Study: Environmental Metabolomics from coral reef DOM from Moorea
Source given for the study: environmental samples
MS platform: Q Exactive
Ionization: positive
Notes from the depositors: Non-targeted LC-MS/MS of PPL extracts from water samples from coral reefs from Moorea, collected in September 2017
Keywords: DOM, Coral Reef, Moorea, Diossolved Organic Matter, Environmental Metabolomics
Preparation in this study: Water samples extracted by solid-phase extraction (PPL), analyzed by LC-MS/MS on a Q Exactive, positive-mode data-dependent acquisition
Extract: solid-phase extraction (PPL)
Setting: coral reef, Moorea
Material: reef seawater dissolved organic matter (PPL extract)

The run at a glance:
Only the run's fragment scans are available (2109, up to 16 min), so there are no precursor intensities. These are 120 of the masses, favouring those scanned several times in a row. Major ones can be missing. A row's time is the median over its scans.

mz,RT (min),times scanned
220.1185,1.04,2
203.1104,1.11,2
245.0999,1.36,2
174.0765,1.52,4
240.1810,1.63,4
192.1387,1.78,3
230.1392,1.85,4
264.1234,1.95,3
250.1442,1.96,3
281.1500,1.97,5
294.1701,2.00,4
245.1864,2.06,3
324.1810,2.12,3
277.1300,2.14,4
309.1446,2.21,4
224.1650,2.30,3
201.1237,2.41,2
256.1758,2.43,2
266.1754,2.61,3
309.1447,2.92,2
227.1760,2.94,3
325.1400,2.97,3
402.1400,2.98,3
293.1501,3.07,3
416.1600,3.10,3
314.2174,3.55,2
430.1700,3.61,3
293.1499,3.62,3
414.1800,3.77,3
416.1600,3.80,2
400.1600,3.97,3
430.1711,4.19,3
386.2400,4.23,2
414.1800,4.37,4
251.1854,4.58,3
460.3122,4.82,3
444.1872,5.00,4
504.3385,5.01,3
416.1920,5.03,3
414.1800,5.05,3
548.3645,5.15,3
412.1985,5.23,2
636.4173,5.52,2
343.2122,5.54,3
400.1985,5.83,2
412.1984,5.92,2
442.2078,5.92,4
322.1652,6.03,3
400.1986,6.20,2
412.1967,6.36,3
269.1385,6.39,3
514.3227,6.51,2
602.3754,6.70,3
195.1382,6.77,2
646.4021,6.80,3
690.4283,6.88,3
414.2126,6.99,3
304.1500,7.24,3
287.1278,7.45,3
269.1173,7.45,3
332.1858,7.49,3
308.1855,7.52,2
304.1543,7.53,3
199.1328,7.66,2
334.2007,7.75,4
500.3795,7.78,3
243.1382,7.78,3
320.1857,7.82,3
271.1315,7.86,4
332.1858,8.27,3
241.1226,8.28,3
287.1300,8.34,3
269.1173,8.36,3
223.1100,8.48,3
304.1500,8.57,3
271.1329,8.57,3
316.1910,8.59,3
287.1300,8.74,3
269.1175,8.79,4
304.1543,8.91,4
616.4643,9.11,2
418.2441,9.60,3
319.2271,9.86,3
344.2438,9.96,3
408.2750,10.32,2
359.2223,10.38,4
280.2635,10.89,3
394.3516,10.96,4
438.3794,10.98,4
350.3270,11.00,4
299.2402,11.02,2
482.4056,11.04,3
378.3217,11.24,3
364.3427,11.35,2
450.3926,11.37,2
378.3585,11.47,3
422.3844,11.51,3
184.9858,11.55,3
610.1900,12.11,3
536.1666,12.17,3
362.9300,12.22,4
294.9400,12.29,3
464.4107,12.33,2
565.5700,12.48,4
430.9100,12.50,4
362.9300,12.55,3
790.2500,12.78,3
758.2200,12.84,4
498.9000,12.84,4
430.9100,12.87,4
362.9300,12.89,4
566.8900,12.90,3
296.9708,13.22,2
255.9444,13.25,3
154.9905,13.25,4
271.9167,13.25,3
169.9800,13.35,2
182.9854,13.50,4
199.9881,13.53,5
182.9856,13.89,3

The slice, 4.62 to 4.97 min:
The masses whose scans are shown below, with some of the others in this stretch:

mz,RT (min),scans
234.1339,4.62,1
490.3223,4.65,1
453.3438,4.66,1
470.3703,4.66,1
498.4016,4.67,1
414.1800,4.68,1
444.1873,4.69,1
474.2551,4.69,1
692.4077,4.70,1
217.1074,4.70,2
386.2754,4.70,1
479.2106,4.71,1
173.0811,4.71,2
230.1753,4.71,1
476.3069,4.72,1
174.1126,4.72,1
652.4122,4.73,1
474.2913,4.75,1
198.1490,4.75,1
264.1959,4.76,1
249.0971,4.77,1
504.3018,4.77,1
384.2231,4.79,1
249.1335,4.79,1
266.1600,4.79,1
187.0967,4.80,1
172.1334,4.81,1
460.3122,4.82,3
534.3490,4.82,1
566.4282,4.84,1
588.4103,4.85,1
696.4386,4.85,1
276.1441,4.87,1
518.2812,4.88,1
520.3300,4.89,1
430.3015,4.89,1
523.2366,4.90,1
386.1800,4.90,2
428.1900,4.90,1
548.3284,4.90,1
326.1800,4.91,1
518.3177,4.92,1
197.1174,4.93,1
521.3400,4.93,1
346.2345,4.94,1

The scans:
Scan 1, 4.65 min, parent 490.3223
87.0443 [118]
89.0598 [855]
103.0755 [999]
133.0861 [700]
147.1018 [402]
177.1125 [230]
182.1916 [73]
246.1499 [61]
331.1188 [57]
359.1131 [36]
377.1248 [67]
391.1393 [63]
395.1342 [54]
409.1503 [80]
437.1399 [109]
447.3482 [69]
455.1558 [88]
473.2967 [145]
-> Likely COCCOCCOCCOCCOCCOCCOCCOCCOCCOCCO (C21H44O11, [M+NH4]+). Likely class: Organooxygen compounds.
Assigned peaks: 87.0443: C4H7O2+; 89.0598: C4H9O2+; 103.0755: C5H11O2+ (*CCOCCOC); 133.0861: C6H13O3+; 147.1018: C7H15O3+ (*CCOCCOCCOC); 177.1125: C8H17O4+; 246.1499: C15H20NO2+; 473.2967: C21H45O11+
Chance of each structure for C21H44O11 [M+NH4]+: COCCOCCOCCOCCOCCOCCOCCOCCOCCOCCO (0.73); something else (0.27)

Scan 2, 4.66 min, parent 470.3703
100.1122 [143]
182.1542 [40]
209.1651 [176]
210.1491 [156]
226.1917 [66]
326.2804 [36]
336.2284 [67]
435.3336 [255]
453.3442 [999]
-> [M+NH4]+ of C24H44N4O4; best candidate, uncertain: O=C1CCCCC(=O)NCCCCCCNC(=O)CCCCC(=O)NCCCCCCN1. Likely class: Lactams.
Assigned peaks: 100.1122: C6H14N+; 209.1651: C12H21N2O+; 210.1491: C12H20NO2+; 226.1917: C12H24N3O+; 435.3336: C24H43N4O3+; 453.3442: C24H45N4O4+
Chance of each structure for C24H44N4O4 [M+NH4]+: O=C1CCCCC(=O)NCCCCCCNC(=O)CCCCC(=O)NCCCCCCN1 (0.68); something else (0.32)

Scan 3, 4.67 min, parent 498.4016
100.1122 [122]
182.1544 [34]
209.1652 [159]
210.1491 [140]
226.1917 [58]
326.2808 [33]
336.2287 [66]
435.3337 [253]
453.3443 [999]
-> Ion formula probably C25H56NO8+. The call may need more than this one scan.

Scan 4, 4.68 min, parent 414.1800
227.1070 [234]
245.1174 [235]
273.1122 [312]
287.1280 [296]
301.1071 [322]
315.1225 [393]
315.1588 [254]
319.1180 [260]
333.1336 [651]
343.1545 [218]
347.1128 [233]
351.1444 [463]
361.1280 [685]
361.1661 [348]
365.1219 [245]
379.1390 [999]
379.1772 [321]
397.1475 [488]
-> Likely metal adduct ion.

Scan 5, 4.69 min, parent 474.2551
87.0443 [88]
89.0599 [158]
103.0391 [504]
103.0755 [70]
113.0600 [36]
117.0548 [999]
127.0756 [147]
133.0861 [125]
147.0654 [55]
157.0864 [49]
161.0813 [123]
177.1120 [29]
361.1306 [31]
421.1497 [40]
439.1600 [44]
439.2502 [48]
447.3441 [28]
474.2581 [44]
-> Tentatively COC(=O)COCCOCCOCCOCCOCCOCCOCCOCC(=O)O or a related isomer (C19H36O12, [M+NH4]+). Likely class: Carboxylic acids and derivatives.
Assigned peaks: 87.0443: C4H7O2+; 89.0599: C4H9O2+; 103.0391: C4H7O3+; 103.0755: C5H11O2+; 117.0548: C5H9O3+; 127.0756: C7H11O2+; 133.0861: C6H13O3+; 147.0654: C6H11O4+; 157.0864: C8H13O3+; 161.0813: C7H13O4+; 474.2581: precursor
Chance of each structure for C19H36O12 [M+NH4]+: COC(=O)COCCOCCOCCOCCOCCOCCOCCOCC(=O)O (0.21); something else (0.79)

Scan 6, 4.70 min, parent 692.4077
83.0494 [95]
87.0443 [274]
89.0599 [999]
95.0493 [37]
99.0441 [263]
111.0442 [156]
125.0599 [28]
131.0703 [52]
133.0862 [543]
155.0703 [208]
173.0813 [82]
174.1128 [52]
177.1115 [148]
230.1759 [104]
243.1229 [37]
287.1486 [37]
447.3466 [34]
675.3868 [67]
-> Likely formula C30H58O16 ([M+NH4]+, ion C30H62NO16+).
Assigned peaks: 83.0494: C5H7O+; 87.0443: C4H7O2+; 89.0599: C4H9O2+; 99.0441: C5H7O2+; 111.0442: C6H7O2+; 131.0703: C6H11O3+; 133.0862: C6H13O3+; 155.0703: C8H11O3+; 173.0813: C8H13O4+; 174.1128: C8H16NO3+; 177.1115: C8H17O4+; 230.1759: C12H24NO3+

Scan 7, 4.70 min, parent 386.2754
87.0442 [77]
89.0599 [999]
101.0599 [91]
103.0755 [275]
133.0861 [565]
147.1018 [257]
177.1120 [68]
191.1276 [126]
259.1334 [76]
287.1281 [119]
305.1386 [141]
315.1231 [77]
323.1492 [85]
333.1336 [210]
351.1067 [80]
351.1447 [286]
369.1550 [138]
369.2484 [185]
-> Likely formula C17H36O8 ([M+NH4]+, ion C17H40NO8+). Likely class: Organooxygen compounds.
Assigned peaks: 87.0442: C4H7O2+; 89.0599: C4H9O2+; 101.0599: C5H9O2+; 103.0755: C5H11O2+; 133.0861: C6H13O3+; 147.1018: C7H15O3+; 177.1120: C8H17O4+; 191.1276: C9H19O4+; 369.2484: C17H37O8+

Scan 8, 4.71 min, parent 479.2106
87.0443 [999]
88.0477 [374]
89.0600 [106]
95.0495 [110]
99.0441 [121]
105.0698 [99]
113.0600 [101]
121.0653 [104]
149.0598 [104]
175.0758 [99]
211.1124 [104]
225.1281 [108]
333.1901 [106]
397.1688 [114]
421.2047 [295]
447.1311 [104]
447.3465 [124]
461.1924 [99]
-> Appears at about the same time as scan 5, and the two masses fit one molecule, C19H36O12, as [M+NH4]+ there and [M+Na]+ here. Tentatively COC(=O)COCCOCCOCCOCCOCCOCCOCCOCC(=O)O or a related isomer (C19H36O12, [M+Na]+). Likely class: Carboxylic acids and derivatives. Another ion of the same compound would help confirm this.
Assigned peaks: 87.0443: C4H7O2+; 89.0600: C4H9O2+; 95.0495: C6H7O+; 99.0441: C5H7O2+; 105.0698: C8H9+; 113.0600: C6H9O2+; 121.0653: C8H9O+; 149.0598: C9H9O2+; 175.0758: C11H11O2+; 211.1124: C15H15O+; 225.1281: C16H17O+; 397.1688: C14H30NaO11+; 421.2047: C17H34NaO10+

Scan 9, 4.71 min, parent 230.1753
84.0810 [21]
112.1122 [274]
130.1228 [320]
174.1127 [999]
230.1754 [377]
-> Likely Icaridin, CCC(C)OC(=O)N1CCCCC1CCO (C12H23NO3, [M+H]+). Likely class: Piperidines.
Assigned peaks: 112.1122: C7H14N+; 130.1228: C7H16NO+ (*N1CCCCC1CCO); 174.1127: C8H16NO3+ (*OC(=O)N1CCCCC1CCO); 230.1754: precursor
Chance of each structure for C12H23NO3 [M+H]+: Icaridin, CCC(C)OC(=O)N1CCCCC1CCO (0.81); something else (0.19)

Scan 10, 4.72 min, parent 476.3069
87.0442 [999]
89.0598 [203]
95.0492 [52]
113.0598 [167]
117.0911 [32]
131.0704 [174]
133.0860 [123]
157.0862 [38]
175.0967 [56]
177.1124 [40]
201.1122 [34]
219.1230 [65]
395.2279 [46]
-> Likely decaethylene glycol, OCCOCCOCCOCCOCCOCCOCCOCCOCCOCCO (C20H42O11, [M+NH4]+). Likely class: Organooxygen compounds.
Assigned peaks: 87.0442: C4H7O2+; 89.0598: C4H9O2+ (*CCOCCO); 95.0492: C6H7O+; 113.0598: C6H9O2+; 131.0704: C6H11O3+; 133.0860: C6H13O3+ (*CCOCCOCCO); 175.0967: C8H15O4+; 177.1124: C8H17O4+ (*CCOCCOCCOCCO); 219.1230: C10H19O5+; 395.2279: C18H35O9+
Chance of each structure for C20H42O11 [M+NH4]+: decaethylene glycol, OCCOCCOCCOCCOCCOCCOCCOCCOCCOCCO (0.73); COC(COCCOCCOCCOCCOCCOCCOCCOCCO)OC (0.03); something else (0.24)

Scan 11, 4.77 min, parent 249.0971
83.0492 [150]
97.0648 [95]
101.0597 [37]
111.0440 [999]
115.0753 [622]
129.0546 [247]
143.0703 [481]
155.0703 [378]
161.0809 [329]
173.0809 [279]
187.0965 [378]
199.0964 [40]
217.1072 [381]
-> Ion formula C10H17O7+; adduct and structure open.
Assigned peaks: 83.0492: C5H7O+; 97.0648: C6H9O+; 111.0440: C6H7O2+; 115.0753: C6H11O2+; 129.0546: C6H9O3+; 143.0703: C7H11O3+; 155.0703: C8H11O3+; 161.0809: C7H13O4+; 173.0809: C8H13O4+; 187.0965: C9H15O4+

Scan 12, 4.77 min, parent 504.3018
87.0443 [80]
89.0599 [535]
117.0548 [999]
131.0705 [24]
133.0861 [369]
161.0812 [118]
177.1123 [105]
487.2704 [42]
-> Likely COC(=O)COCCOCCOCCOCCOCCOCCOCCOCCOCCO (C21H42O12, [M+NH4]+). Likely class: Carboxylic acids and derivatives.
Assigned peaks: 87.0443: C4H7O2+; 89.0599: C4H9O2+ (*CCOCCO); 117.0548: C5H9O3+; 133.0861: C6H13O3+ (*CCOCCOCCO); 161.0812: C7H13O4+; 177.1123: C8H17O4+ (*CCOCCOCCOCCO)
Chance of each structure for C21H42O12 [M+NH4]+: COC(=O)COCCOCCOCCOCCOCCOCCOCCOCCOCCO (0.78); something else (0.22)

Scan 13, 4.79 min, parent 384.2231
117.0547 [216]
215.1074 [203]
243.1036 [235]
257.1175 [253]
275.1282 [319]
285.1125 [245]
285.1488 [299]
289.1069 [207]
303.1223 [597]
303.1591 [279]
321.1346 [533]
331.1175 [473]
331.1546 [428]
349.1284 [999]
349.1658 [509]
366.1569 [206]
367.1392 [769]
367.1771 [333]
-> Likely formula C16H30O9 ([M+NH4]+, ion C16H34NO9+). Much of the strong signal is not assigned to this ion.

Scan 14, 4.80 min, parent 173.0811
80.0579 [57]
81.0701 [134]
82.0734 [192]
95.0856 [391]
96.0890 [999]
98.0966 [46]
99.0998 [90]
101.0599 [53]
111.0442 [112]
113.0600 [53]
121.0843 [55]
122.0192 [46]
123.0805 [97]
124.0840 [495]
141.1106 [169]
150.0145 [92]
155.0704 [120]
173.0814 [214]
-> Ion formula C8H13O4+; adduct and structure open. May be an in-source fragment. Much of the strong signal is not assigned to this ion.

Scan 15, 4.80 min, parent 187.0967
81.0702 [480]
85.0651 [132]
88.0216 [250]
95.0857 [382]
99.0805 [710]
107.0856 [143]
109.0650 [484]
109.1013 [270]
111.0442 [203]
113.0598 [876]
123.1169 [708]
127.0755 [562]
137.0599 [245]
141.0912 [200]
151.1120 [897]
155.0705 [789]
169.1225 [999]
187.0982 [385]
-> Likely formula C9H14O4 ([M+H]+, ion C9H15O4+).
Assigned peaks: 81.0702: C6H9+; 85.0651: C5H9O+; 95.0857: C7H11+; 99.0805: C6H11O+; 107.0856: C8H11+; 109.0650: C7H9O+; 109.1013: C8H13+; 111.0442: C6H7O2+; 113.0598: C6H9O2+; 127.0755: C7H11O2+; 137.0599: C8H9O2+; 141.0912: C8H13O2+; 155.0705: C8H11O3+; 187.0982: precursor

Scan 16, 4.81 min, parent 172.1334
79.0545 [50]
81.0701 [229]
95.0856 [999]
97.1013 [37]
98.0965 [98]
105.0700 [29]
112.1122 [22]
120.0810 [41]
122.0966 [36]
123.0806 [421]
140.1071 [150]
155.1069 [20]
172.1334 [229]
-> Ion formula C9H18NO2+; adduct and structure open.
Assigned peaks: 79.0545: C6H7+; 81.0701: C6H9+; 95.0856: C7H11+; 98.0965: C6H12N+; 120.0810: C8H10N+; 123.0806: C8H11O+; 140.1071: C8H14NO+; 172.1334: precursor

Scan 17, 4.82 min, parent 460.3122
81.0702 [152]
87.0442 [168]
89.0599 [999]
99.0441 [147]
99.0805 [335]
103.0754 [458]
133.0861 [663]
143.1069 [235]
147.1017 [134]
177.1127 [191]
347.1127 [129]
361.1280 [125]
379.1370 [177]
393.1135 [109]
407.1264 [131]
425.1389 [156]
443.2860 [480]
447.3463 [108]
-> Likely formula C20H42O10 ([M+NH4]+, ion C20H46NO10+). Likely class: Organooxygen compounds.
Assigned peaks: 81.0702: C6H9+; 87.0442: C4H7O2+; 89.0599: C4H9O2+; 99.0441: C5H7O2+; 99.0805: C6H11O+; 103.0754: C5H11O2+; 133.0861: C6H13O3+; 143.1069: C8H15O2+; 147.1017: C7H15O3+; 177.1127: C8H17O4+; 443.2860: C20H43O10+

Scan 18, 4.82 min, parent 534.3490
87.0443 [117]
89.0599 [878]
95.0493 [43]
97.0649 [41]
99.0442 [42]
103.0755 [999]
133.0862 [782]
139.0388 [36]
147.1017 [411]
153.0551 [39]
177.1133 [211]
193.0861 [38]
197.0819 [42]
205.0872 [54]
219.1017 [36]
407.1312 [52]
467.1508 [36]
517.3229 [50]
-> Likely COCCOCCOCCOCCOCCOCCOCCOCCOCCOCCOCCO (C23H48O12, [M+NH4]+). Likely class: Organooxygen compounds.
Assigned peaks: 87.0443: C4H7O2+; 89.0599: C4H9O2+; 95.0493: C6H7O+; 97.0649: C6H9O+; 99.0442: C5H7O2+; 103.0755: C5H11O2+ (*CCOCCOC); 133.0862: C6H13O3+; 147.1017: C7H15O3+ (*CCOCCOCCOC); 177.1133: C8H17O4+; 197.0819: C10H13O4+; 517.3229: C23H49O12+
Chance of each structure for C23H48O12 [M+NH4]+: COCCOCCOCCOCCOCCOCCOCCOCCOCCOCCOCCO (0.75); something else (0.25)

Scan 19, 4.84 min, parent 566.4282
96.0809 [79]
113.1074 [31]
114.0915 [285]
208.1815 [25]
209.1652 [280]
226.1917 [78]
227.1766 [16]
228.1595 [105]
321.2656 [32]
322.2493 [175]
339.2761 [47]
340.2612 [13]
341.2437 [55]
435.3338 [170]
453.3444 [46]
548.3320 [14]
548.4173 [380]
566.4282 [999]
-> [M+H]+ of C30H55N5O5; best candidate, uncertain: O=C1CCCCCNC(=O)CCCCCNC(=O)CCCCCNC(=O)CCCCCNC(=O)CCCCCN1.
Assigned peaks: 96.0809: C6H10N+; 113.1074: C6H13N2+; 114.0915: C6H12NO+; 208.1815: C12H22N3+; 209.1652: C12H21N2O+; 226.1917: C12H24N3O+; 227.1766: C12H23N2O2+; 228.1595: C12H22NO3+; 321.2656: C18H33N4O+; 322.2493: C18H32N3O2+; 339.2761: C18H35N4O2+; 341.2437: C18H33N2O4+; 435.3338: C24H43N4O3+; 453.3444: C24H45N4O4+; 548.4173: C30H54N5O4+; 566.4282: precursor
Chance of each structure for C30H55N5O5 [M+H]+: O=C1CCCCCNC(=O)CCCCCNC(=O)CCCCCNC(=O)CCCCCNC(=O)CCCCCN1 (0.58); something else (0.42)

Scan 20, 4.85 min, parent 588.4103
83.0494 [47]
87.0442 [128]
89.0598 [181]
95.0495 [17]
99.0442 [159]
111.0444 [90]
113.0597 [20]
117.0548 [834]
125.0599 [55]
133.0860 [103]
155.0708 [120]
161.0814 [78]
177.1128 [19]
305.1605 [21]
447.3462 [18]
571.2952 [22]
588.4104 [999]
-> Comes out with scan 19, and the two masses fit one molecule, C30H55N5O5, as [M+H]+ there and [M+Na]+ here. [M+Na]+ of C30H55N5O5; best candidate, uncertain: O=C1CCCCCNC(=O)CCCCCNC(=O)CCCCCNC(=O)CCCCCNC(=O)CCCCCN1. Another ion of the same compound would help confirm this.
Assigned peaks: 83.0494: C5H7O+; 87.0442: C4H7O2+; 99.0442: C5H7O2+; 111.0444: C6H7O2+; 117.0548: C5H9O3+; 125.0599: C7H9O2+; 155.0708: C8H11O3+; 161.0814: C7H13O4+; 588.4104: precursor

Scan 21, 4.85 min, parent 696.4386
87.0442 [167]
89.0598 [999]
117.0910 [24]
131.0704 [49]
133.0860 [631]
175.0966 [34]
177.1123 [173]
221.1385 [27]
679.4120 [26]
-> Likely HO-PEG15-OH, OCCOCCOCCOCCOCCOCCOCCOCCOCCOCCOCCOCCOCCOCCOCCO (C30H62O16, [M+NH4]+). Likely class: Organooxygen compounds.
Assigned peaks: 87.0442: C4H7O2+; 89.0598: C4H9O2+ (*CCOCCO); 131.0704: C6H11O3+; 133.0860: C6H13O3+ (*CCOCCOCCO); 177.1123: C8H17O4+ (*CCOCCOCCOCCO)
Chance of each structure for C30H62O16 [M+NH4]+: HO-PEG15-OH, OCCOCCOCCOCCOCCOCCOCCOCCOCCOCCOCCOCCOCCOCCOCCO (0.89); something else (0.11)

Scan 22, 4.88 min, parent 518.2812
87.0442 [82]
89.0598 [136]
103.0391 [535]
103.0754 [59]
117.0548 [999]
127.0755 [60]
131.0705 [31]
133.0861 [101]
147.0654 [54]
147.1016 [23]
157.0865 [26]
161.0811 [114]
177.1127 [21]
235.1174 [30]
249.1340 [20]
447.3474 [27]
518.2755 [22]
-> [M+NH4]+ of C21H40O13; best candidate, uncertain: COC(=O)COCCOCCOCCOCCOCCOCCOCCOCCOCC(=O)O. Likely class: Carboxylic acids and derivatives.
Assigned peaks: 87.0442: C4H7O2+; 89.0598: C4H9O2+; 103.0391: C4H7O3+; 103.0754: C5H11O2+; 117.0548: C5H9O3+; 127.0755: C7H11O2+; 133.0861: C6H13O3+; 147.0654: C6H11O4+; 161.0811: C7H13O4+; 518.2755: precursor
Chance of each structure for C21H40O13 [M+NH4]+: COC(=O)COCCOCCOCCOCCOCCOCCOCCOCCOCC(=O)O (0.67); something else (0.33)

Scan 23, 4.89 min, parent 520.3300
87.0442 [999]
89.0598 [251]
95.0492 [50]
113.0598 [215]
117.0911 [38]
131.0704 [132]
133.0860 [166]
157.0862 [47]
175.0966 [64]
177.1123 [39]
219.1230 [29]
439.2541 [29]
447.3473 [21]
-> Low-mass fragments fit 133.0860 C6H13O3+, 131.0704 C6H11O3+, 113.0598 C6H9O2+, 95.0492 C6H7O+, 89.0598 C4H9O2+, 87.0442 C4H7O2+. Often a marker: 133.0860 (polyethylene glycol unit), 89.0598 (polyethylene glycol unit); isomers are possible. Tentative formulas, best first: C26H50NO7S+ 0.21.

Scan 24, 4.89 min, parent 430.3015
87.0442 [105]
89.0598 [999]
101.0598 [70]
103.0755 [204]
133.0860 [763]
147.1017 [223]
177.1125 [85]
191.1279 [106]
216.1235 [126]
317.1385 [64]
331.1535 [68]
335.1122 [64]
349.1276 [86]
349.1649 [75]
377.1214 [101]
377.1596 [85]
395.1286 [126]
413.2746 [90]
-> Likely formula C19H40O9 ([M+NH4]+, ion C19H44NO9+). Likely class: Organooxygen compounds.
Assigned peaks: 87.0442: C4H7O2+; 89.0598: C4H9O2+; 101.0598: C5H9O2+; 103.0755: C5H11O2+; 133.0860: C6H13O3+; 147.1017: C7H15O3+; 177.1125: C8H17O4+; 191.1279: C9H19O4+; 216.1235: C10H18NO4+; 413.2746: C19H41O9+

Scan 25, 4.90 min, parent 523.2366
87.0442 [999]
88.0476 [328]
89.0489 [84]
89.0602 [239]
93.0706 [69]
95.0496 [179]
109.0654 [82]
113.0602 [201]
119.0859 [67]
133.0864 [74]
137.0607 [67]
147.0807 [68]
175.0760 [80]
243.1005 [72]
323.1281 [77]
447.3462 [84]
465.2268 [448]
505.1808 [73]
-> Elutes with scan 22, and the two masses fit one molecule, C21H40O13, as [M+NH4]+ there and [M+Na]+ here. [M+Na]+ of C21H40O13; best candidate, uncertain: COC(=O)COCCOCCOCCOCCOCCOCCOCCOCCOCC(=O)O. Likely class: Carboxylic acids and derivatives. Another ion of the same compound would help confirm this.
Assigned peaks: 87.0442: C4H7O2+; 89.0602: C4H9O2+; 93.0706: C7H9+; 95.0496: C6H7O+; 109.0654: C7H9O+; 113.0602: C6H9O2+; 119.0859: C9H11+; 133.0864: C6H13O3+; 137.0607: C8H9O2+; 147.0807: C10H11O+; 175.0760: C11H11O2+

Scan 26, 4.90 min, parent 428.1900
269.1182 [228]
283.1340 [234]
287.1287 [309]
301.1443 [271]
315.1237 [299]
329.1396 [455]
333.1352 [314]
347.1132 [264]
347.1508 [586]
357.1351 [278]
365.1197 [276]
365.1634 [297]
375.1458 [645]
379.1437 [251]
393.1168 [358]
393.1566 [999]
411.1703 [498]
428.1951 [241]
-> Likely formula C20H26O9 ([M+NH4]+, ion C20H30NO9+).

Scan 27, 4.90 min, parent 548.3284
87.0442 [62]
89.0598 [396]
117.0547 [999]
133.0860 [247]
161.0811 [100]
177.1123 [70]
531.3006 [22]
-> Likely COC(=O)COCCOCCOCCOCCOCCOCCOCCOCCOCCOCCO (C23H46O13, [M+NH4]+). Likely class: Carboxylic acids and derivatives.
Assigned peaks: 87.0442: C4H7O2+; 89.0598: C4H9O2+ (*CCOCCO); 117.0547: C5H9O3+; 133.0860: C6H13O3+ (*CCOCCOCCO); 161.0811: C7H13O4+; 177.1123: C8H17O4+ (*CCOCCOCCOCCO)
Chance of each structure for C23H46O13 [M+NH4]+: COC(=O)COCCOCCOCCOCCOCCOCCOCCOCCOCCOCCO (0.73); O=C(O)CCOCCOCCOCCOCCOCCOCCOCCOCCOCCOCCO (0.04); something else (0.23)

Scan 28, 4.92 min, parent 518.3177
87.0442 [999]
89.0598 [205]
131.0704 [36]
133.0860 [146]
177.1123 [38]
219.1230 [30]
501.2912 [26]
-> Level 3: related to the [M+NH4]+ ion of undecaethylene glycol, OCCOCCOCCOCCOCCOCCOCCOCCOCCOCCOCCO, with -H2 (-2.0157 Da). Formula C22H44O12, [M+NH4]+. The formula is firmer than the structure.
Assigned peaks: 87.0442: C4H7O2+; 89.0598: C4H9O2+; 131.0704: C6H11O3+; 133.0860: C6H13O3+; 177.1123: C8H17O4+; 219.1230: C10H19O5+; 501.2912: C22H45O12+

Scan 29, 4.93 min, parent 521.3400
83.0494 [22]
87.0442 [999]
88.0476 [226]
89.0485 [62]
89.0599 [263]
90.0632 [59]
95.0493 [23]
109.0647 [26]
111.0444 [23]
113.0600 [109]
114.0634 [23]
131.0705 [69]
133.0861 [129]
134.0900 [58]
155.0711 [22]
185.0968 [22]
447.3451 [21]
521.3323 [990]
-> Low-mass fragments fit 133.0861 C6H13O3+, 131.0705 C6H11O3+, 113.0600 C6H9O2+, 89.0599 C4H9O2+, 87.0442 C4H7O2+. Often a marker: 89.0599 (polyethylene glycol unit); isomers are possible.

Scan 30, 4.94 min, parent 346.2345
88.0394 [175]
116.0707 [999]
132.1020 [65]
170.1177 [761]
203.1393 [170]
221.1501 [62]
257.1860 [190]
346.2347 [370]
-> Ion formula probably C16H32N3O5+.
Assigned peaks: 88.0394: C3H6NO2+; 116.0707: C5H10NO2+; 132.1020: C6H14NO2+; 170.1177: C9H16NO2+; 203.1393: C9H19N2O3+; 221.1501: C9H21N2O4+; 257.1860: C13H25N2O3+; 346.2347: precursor

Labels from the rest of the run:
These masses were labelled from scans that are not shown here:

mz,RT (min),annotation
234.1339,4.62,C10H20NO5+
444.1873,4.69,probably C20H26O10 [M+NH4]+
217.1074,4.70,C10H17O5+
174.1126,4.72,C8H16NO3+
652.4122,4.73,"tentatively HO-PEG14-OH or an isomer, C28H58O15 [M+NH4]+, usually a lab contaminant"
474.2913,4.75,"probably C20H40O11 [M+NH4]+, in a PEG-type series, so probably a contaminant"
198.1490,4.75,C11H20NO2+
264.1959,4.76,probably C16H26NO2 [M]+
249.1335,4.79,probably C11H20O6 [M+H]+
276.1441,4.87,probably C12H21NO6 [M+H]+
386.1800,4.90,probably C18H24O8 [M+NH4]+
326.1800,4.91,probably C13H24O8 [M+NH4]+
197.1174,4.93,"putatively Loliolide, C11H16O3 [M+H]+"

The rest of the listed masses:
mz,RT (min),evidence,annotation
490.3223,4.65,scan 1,"likely COCCOCCOCCOCCOCCOCCOCCOCCOCCOCCO, C21H44O11 [M+NH4]+, usually a lab contaminant"
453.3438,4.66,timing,"probably [M+H]+ of the molecule that gives 470.3703 (tentatively O=C1CCCCC(=O)NCCCCCCNC(=O)CCCCC(=O)NCCCCCCN1), usually a lab contaminant"
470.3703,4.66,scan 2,"tentatively O=C1CCCCC(=O)NCCCCCCNC(=O)CCCCC(=O)NCCCCCCN1, C24H44N4O4 [M+NH4]+, usually a lab contaminant"
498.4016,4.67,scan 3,tentatively C25H56NO8+
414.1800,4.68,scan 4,probably a metal adduct ion
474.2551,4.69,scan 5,"tentatively COC(=O)COCCOCCOCCOCCOCCOCCOCCOCC(=O)O or an isomer, C19H36O12 [M+NH4]+, usually a lab contaminant"
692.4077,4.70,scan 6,"probably C30H58O16 [M+NH4]+, in a PEG-type series, so probably a contaminant"
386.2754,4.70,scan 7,"probably C17H36O8 [M+NH4]+, in a PEG-type series, so probably a contaminant"
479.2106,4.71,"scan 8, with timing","probably [M+Na]+ of the molecule that gives 474.2551 (tentatively COC(=O)COCCOCCOCCOCCOCCOCCOCCOCC(=O)O or an isomer), usually a lab contaminant"
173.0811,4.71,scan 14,probably C8H13O4+ (the spectrum may be mixed)
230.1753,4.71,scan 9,"likely Icaridin, C12H23NO3 [M+H]+"
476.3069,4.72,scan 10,"likely decaethylene glycol, C20H42O11 [M+NH4]+, usually a lab contaminant"
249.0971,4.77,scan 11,C10H17O7+
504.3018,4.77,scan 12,"likely COC(=O)COCCOCCOCCOCCOCCOCCOCCOCCOCCO, C21H42O12 [M+NH4]+, usually a lab contaminant"
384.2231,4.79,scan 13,probably C16H30O9 [M+NH4]+ (the spectrum may be mixed)
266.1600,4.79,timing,probably [M+NH4]+ of the molecule that gives 249.1335 (C11H20O6)
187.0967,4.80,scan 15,probably C9H14O4 [M+H]+
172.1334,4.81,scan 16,C9H18NO2+
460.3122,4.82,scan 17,"probably C20H42O10 [M+NH4]+, in a PEG-type series, so probably a contaminant"
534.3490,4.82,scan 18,"likely COCCOCCOCCOCCOCCOCCOCCOCCOCCOCCOCCO, C23H48O12 [M+NH4]+, usually a lab contaminant"
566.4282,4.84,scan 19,"tentatively O=C1CCCCCNC(=O)CCCCCNC(=O)CCCCCNC(=O)CCCCCNC(=O)CCCCCN1, C30H55N5O5 [M+H]+, usually a lab contaminant"
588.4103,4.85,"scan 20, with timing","probably [M+Na]+ of the molecule that gives 566.4282 (C30H55N5O5), usually a lab contaminant"
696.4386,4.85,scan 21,"likely HO-PEG15-OH, C30H62O16 [M+NH4]+, usually a lab contaminant"
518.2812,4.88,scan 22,"tentatively COC(=O)COCCOCCOCCOCCOCCOCCOCCOCCOCC(=O)O, C21H40O13 [M+NH4]+, usually a lab contaminant"
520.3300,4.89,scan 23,unlabelled
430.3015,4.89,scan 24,"probably C19H40O9 [M+NH4]+, in a PEG-type series, so probably a contaminant"
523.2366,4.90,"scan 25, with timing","probably [M+Na]+ of the molecule that gives 518.2812 (tentatively COC(=O)COCCOCCOCCOCCOCCOCCOCCOCCOCC(=O)O), usually a lab contaminant"
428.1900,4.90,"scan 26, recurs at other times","probably C20H26O9 [M+NH4]+ (perhaps background, or a peak's tail)"
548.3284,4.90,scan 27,"likely COC(=O)COCCOCCOCCOCCOCCOCCOCCOCCOCCOCCO, C23H46O13 [M+NH4]+, usually a lab contaminant"
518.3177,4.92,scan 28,"probably C22H44O12 [M+NH4]+, in a PEG-type series, so probably a contaminant"
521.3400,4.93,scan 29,unlabelled
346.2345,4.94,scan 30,tentatively C16H32N3O5+

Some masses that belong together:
- At 4.66 min, 2 masses probably come from one molecule, tentatively O=C1CCCCC(=O)NCCCCCCNC(=O)CCCCC(=O)NCCCCCCN1 (C24H44N4O4), usually a lab contaminant: 470.3703 [M+NH4]+ and 453.3438 [M+H]+.
- At 4.69 min, 2 masses probably come from one molecule, tentatively COC(=O)COCCOCCOCCOCCOCCOCCOCCOCC(=O)O or an isomer (C19H36O12), usually a lab contaminant: 474.2551 [M+NH4]+ and 479.2106 [M+Na]+.
- At 4.79 min, 2 masses probably come from one molecule, C11H20O6: 249.1335 [M+H]+ and 266.1600 [M+NH4]+.
- At 4.84 min, 2 masses probably come from one molecule, tentatively O=C1CCCCCNC(=O)CCCCCNC(=O)CCCCCNC(=O)CCCCCNC(=O)CCCCCN1 (C30H55N5O5), usually a lab contaminant: 566.4282 [M+H]+ and 588.4103 [M+Na]+.
- At 4.88 min, 2 masses probably come from one molecule, tentatively COC(=O)COCCOCCOCCOCCOCCOCCOCCOCCOCC(=O)O (C21H40O13), usually a lab contaminant: 518.2812 [M+NH4]+ and 523.2366 [M+Na]+.